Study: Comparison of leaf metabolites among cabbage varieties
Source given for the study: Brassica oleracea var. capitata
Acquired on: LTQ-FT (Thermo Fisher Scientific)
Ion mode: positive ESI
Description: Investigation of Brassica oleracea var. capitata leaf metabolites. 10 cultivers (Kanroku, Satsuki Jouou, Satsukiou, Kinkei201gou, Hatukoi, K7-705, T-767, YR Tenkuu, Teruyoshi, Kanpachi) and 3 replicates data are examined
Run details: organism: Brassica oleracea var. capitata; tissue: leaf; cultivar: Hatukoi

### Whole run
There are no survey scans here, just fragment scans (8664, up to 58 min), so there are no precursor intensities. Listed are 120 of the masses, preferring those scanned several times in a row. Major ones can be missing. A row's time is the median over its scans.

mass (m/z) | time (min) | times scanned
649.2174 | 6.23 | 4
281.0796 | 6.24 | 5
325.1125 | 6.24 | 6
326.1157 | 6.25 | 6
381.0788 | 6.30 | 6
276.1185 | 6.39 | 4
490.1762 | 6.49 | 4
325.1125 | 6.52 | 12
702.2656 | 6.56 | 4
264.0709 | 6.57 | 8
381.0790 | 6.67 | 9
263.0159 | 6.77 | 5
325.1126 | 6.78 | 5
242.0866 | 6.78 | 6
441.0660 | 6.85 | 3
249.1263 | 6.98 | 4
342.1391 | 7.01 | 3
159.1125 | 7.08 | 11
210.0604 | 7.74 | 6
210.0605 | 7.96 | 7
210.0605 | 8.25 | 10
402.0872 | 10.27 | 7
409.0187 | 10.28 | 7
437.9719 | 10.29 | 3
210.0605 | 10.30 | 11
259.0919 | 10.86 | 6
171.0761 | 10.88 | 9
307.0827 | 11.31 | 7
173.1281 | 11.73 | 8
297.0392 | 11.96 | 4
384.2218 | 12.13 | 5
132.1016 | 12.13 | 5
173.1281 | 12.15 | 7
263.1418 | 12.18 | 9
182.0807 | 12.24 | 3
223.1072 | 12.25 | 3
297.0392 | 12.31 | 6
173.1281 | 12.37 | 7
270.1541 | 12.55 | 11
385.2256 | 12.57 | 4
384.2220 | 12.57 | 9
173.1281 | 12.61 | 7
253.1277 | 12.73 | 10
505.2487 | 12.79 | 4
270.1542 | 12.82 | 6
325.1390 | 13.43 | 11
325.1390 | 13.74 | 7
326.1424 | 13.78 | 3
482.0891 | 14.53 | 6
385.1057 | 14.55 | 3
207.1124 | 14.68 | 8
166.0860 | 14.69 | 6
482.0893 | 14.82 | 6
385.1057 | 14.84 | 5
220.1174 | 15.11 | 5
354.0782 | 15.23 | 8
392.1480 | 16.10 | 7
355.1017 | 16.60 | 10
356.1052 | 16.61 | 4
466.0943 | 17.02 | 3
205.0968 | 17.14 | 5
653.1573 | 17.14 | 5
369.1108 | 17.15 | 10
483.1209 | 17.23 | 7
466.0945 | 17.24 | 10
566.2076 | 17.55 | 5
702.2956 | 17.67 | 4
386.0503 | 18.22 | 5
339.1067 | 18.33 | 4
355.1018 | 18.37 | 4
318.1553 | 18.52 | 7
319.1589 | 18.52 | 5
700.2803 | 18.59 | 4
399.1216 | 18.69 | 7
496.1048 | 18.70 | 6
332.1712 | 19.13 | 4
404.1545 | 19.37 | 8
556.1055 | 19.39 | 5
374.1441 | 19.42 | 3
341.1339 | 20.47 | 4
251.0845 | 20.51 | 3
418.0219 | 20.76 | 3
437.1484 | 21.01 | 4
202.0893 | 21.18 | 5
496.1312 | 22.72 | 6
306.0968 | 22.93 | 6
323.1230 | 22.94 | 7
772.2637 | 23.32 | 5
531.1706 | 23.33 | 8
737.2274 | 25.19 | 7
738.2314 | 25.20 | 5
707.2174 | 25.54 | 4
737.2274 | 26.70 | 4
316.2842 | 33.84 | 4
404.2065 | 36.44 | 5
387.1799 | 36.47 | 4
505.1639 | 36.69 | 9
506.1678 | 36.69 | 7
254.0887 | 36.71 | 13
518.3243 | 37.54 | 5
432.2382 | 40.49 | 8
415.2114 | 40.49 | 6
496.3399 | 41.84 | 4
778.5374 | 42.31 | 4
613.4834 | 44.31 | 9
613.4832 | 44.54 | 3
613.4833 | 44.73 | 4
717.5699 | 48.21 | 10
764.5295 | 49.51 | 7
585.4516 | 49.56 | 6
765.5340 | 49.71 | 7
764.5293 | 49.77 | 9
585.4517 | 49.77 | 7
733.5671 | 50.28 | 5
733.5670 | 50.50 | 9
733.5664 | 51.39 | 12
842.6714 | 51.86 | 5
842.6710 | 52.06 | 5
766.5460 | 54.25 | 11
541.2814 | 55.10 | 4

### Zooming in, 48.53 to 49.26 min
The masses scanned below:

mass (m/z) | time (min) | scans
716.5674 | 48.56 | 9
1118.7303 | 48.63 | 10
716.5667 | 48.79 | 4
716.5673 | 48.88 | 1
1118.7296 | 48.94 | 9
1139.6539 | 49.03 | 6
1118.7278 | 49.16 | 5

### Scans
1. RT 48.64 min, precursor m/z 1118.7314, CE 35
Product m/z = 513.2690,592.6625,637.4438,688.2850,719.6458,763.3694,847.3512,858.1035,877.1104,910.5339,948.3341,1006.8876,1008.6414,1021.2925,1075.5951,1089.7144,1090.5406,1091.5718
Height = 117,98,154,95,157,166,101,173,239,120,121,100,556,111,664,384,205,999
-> Ion formula probably C60H96N9O11+. Another ion of the same compound would help confirm this. Much of the strong signal is not assigned to this ion.

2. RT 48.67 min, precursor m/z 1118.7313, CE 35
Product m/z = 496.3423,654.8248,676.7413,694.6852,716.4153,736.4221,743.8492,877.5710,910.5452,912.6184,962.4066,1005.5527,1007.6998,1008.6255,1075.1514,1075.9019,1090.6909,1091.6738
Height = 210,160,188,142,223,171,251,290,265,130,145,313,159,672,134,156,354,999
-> Ion formula probably C60H96N9O11+. Another ion of the same compound would help confirm this. Confidence 0.83.
Assigned peaks: m/z 1090.6909 C58H92N9O11+ (C2H4 lost)

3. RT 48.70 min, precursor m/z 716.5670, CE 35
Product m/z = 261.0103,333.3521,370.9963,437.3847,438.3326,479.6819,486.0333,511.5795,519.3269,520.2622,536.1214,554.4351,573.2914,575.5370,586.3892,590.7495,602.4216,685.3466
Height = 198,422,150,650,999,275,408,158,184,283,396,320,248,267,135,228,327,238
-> Ion formula probably C40H78NO9+. This scan alone may not settle the call.

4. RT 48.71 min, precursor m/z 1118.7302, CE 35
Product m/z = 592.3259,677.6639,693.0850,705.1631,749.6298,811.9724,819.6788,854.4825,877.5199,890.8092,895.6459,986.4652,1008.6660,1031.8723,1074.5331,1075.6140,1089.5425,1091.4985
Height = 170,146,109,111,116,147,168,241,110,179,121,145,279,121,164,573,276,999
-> Ion formula probably C60H96N9O11+. Another ion of the same compound would help confirm this. Much of the strong signal is not assigned to this ion.

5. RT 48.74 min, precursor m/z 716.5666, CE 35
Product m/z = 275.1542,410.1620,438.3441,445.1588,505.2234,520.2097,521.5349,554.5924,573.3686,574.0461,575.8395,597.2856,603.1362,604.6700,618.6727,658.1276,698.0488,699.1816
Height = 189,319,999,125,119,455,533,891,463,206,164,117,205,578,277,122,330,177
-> Ion formula probably C40H78NO9+. This scan alone may not settle the call. Much of the strong signal is not assigned to this ion.

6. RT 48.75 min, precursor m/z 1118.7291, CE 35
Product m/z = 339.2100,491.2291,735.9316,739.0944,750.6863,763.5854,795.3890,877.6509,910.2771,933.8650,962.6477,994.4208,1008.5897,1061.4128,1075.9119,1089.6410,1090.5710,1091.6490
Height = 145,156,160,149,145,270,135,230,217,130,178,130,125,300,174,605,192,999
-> Ion formula probably C60H96N9O11+. Another ion of the same compound would help confirm this. Much of the strong signal is not assigned to this ion.

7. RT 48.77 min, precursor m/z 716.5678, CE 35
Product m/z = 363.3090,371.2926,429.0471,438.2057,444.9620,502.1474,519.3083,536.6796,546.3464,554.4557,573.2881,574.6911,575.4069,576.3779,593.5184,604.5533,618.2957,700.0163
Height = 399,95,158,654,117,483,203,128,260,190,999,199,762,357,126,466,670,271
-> Ion formula probably C40H78NO9+. This scan alone may not settle the call. Much of the strong signal is not assigned to this ion.

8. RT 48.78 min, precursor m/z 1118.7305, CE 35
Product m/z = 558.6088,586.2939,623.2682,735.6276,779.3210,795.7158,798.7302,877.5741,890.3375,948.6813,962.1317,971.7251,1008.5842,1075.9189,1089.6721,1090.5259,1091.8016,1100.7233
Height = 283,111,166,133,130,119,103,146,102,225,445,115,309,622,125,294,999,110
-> Ion formula probably C60H96N9O11+. Another ion of the same compound would help confirm this. Much of the strong signal is not assigned to this ion.

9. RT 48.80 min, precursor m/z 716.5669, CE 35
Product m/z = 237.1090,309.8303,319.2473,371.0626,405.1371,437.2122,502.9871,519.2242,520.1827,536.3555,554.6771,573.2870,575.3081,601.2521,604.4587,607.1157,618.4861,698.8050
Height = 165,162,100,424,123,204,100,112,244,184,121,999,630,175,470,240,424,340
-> Ion formula probably C40H78NO9+. This scan alone may not settle the call. Much of the strong signal is not assigned to this ion.

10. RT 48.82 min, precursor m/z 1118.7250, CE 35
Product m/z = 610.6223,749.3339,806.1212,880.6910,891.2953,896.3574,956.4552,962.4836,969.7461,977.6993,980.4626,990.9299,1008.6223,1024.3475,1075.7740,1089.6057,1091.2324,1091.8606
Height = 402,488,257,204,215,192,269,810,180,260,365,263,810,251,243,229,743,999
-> Ion formula probably C60H96N9O11+. Another ion of the same compound would help confirm this. Much of the strong signal is not assigned to this ion.

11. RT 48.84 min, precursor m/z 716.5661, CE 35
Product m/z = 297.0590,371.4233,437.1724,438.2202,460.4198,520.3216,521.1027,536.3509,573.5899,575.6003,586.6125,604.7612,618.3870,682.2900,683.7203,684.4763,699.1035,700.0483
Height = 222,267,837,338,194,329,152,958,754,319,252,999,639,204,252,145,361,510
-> Ion formula probably C40H78NO9+. This scan alone may not settle the call. Much of the strong signal is not assigned to this ion.

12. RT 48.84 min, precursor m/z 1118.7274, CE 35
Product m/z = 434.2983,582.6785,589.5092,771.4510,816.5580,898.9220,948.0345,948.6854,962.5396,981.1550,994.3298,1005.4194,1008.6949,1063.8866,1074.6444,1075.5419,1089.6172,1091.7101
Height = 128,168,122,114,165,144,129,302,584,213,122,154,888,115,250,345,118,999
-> [M+NH4]+ of C60H92N8O11; a weak lead is Aureobasidin A, CCC(C)C1NC(=O)C2CCCN2C(=O)C(Cc2ccccc2)N(C)C(=O)C(Cc2ccccc2)NC(=O)C(C(C)C)N(C)C(=O)C(C(C)CC)OC(=O)C(C(C)(C)O)N(C)C(=O)C(CC(C)C)NC(=O)C(C(C)C)N(C)C1=O or something close to it. Another ion of the same compound would help confirm this. Confidence 0.52.
Assigned peaks: m/z 962.5396 C49H72N9O11+ | m/z 1091.7101 C59H95N8O11+ (HCN lost)

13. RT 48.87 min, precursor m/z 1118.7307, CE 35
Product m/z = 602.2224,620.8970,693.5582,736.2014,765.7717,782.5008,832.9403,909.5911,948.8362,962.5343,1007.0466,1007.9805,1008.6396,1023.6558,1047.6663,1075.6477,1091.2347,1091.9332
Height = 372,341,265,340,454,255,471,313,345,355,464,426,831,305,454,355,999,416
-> Ion formula probably C60H96N9O11+. Another ion of the same compound would help confirm this. Much of the strong signal is not assigned to this ion.

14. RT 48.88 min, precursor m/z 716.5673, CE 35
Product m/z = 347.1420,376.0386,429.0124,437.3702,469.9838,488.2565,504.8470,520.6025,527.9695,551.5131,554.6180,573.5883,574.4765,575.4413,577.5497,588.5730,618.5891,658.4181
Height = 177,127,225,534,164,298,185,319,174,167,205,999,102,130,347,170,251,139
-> Ion formula probably C40H78NO9+. This scan alone may not settle the call.

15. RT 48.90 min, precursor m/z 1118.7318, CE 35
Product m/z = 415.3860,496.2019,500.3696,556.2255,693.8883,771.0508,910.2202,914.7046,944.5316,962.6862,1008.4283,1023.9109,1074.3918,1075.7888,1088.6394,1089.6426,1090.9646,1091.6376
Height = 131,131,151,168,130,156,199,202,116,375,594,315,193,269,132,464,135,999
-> Ion formula probably C60H96N9O11+. Another ion of the same compound would help confirm this. Much of the strong signal is not assigned to this ion.

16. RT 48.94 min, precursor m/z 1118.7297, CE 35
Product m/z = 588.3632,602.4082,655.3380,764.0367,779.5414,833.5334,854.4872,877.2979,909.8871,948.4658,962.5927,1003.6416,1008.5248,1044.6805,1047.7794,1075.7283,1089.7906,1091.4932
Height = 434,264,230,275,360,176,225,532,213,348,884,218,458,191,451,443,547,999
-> Ion formula probably C60H96N9O11+. Another ion of the same compound would help confirm this. Much of the strong signal is not assigned to this ion.

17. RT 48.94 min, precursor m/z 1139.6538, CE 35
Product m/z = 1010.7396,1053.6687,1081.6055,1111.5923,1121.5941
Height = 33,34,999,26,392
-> [M+K]+ of C60H92N8O11; a weak lead is Aureobasidin A, CCC(C)C1NC(=O)C2CCCN2C(=O)C(Cc2ccccc2)N(C)C(=O)C(Cc2ccccc2)NC(=O)C(C(C)C)N(C)C(=O)C(C(C)CC)OC(=O)C(C(C)(C)O)N(C)C(=O)C(CC(C)C)NC(=O)C(C(C)C)N(C)C1=O or something close to it. Another ion of the same compound would help confirm this. Confidence 0.54.

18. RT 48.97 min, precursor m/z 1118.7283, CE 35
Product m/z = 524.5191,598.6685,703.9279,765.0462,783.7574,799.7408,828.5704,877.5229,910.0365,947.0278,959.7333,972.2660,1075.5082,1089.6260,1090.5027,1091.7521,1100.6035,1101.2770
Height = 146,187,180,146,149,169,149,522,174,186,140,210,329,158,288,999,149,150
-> Ion formula probably C60H96N9O11+. Another ion of the same compound would help confirm this. Much of the strong signal is not assigned to this ion.

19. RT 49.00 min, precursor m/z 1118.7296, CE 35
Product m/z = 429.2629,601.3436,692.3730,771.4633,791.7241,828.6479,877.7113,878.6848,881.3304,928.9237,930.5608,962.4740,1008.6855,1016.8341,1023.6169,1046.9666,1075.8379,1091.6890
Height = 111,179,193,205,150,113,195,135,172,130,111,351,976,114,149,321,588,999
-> [M+NH4]+ of C60H92N8O11; a weak lead is Aureobasidin A, CCC(C)C1NC(=O)C2CCCN2C(=O)C(Cc2ccccc2)N(C)C(=O)C(Cc2ccccc2)NC(=O)C(C(C)C)N(C)C(=O)C(C(C)CC)OC(=O)C(C(C)(C)O)N(C)C(=O)C(CC(C)C)NC(=O)C(C(C)C)N(C)C1=O or something close to it. Another ion of the same compound would help confirm this. Confidence 0.50.

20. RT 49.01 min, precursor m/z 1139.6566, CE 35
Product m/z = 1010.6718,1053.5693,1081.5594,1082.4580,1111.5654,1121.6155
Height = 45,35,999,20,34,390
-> Ion formula probably C60H92KN8O11+. Another ion of the same compound would help confirm this. Much of the strong signal is not assigned to this ion.

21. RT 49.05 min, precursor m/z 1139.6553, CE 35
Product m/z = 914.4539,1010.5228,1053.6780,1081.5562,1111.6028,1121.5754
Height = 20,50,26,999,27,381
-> Ion formula probably C60H92KN8O11+. Another ion of the same compound would help confirm this. Much of the strong signal is not assigned to this ion.

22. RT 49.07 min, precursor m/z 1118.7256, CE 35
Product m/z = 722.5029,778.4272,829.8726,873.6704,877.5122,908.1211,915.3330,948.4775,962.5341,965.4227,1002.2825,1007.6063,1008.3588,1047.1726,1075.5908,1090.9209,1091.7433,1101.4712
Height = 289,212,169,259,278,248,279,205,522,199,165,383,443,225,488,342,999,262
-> Ion formula probably C60H96N9O11+. Another ion of the same compound would help confirm this. Much of the strong signal is not assigned to this ion.

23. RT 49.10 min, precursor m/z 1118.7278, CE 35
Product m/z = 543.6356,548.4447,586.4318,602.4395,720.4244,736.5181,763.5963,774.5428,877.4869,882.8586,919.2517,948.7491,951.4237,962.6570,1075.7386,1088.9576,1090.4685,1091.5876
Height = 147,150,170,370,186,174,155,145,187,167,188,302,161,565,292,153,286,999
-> Ion formula probably C60H96N9O11+. Another ion of the same compound would help confirm this. Much of the strong signal is not assigned to this ion.

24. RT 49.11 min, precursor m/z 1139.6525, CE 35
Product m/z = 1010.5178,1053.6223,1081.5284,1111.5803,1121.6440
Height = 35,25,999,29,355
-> Ion formula probably C60H92KN8O11+. Another ion of the same compound would help confirm this. Much of the strong signal is not assigned to this ion.

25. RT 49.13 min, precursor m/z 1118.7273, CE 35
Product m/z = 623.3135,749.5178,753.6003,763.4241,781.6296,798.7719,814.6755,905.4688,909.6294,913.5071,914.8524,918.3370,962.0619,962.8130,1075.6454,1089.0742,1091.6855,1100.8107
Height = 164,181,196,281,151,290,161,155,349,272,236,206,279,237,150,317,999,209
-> Ion formula probably C60H96N9O11+. Another ion of the same compound would help confirm this. Much of the strong signal is not assigned to this ion.

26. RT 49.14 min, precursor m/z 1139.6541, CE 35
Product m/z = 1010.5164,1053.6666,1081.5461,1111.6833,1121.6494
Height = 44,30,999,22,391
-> Ion formula probably C60H92KN8O11+. Another ion of the same compound would help confirm this. Much of the strong signal is not assigned to this ion.

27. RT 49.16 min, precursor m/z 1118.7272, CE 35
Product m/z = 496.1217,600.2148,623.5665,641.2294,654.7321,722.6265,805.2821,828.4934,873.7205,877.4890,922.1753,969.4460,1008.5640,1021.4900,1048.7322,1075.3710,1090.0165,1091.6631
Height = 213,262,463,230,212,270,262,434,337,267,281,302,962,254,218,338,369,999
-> Ion formula probably C60H96N9O11+. Another ion of the same compound would help confirm this. Much of the strong signal is not assigned to this ion.

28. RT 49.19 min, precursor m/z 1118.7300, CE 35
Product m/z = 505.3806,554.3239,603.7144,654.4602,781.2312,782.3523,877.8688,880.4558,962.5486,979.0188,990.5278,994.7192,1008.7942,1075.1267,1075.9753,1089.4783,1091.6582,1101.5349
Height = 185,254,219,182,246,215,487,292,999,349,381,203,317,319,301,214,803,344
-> Ion formula probably C60H96N9O11+. Another ion of the same compound would help confirm this. Much of the strong signal is not assigned to this ion.

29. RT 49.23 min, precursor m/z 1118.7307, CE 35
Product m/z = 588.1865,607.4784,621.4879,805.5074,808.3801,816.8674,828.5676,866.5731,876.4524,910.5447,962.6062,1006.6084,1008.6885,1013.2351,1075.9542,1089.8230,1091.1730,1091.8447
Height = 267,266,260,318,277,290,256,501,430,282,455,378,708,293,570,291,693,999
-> Ion formula probably C60H96N9O11+. Another ion of the same compound would help confirm this. Confidence 0.81.
Assigned peaks: m/z 808.3801 C40H54N7O11+ | m/z 876.4524 C45H62N7O11+

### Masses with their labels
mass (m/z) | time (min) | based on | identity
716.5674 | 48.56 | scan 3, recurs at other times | tentatively C40H78NO9+ (perhaps background, or a peak's tail)
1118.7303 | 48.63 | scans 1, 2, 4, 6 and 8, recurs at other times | tentatively C60H96N9O11+ (the spectrum may be mixed) (perhaps background, or a peak's tail)
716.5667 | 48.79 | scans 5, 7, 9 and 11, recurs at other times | tentatively C40H78NO9+ (the spectrum may be mixed) (perhaps background, or a peak's tail)
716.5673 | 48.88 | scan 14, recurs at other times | tentatively C40H78NO9+ (perhaps background, or a peak's tail)
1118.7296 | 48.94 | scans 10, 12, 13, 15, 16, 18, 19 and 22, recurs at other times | tentatively Aureobasidin A or an isomer, C60H92N8O11 [M+NH4]+ (perhaps background, or a peak's tail)
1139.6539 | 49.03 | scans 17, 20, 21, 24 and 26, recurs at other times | tentatively Aureobasidin A or an isomer, C60H92N8O11 [M+K]+ (perhaps background, or a peak's tail)
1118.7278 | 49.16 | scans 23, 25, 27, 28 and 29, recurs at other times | tentatively C60H96N9O11+ (the spectrum may be mixed) (perhaps background, or a peak's tail)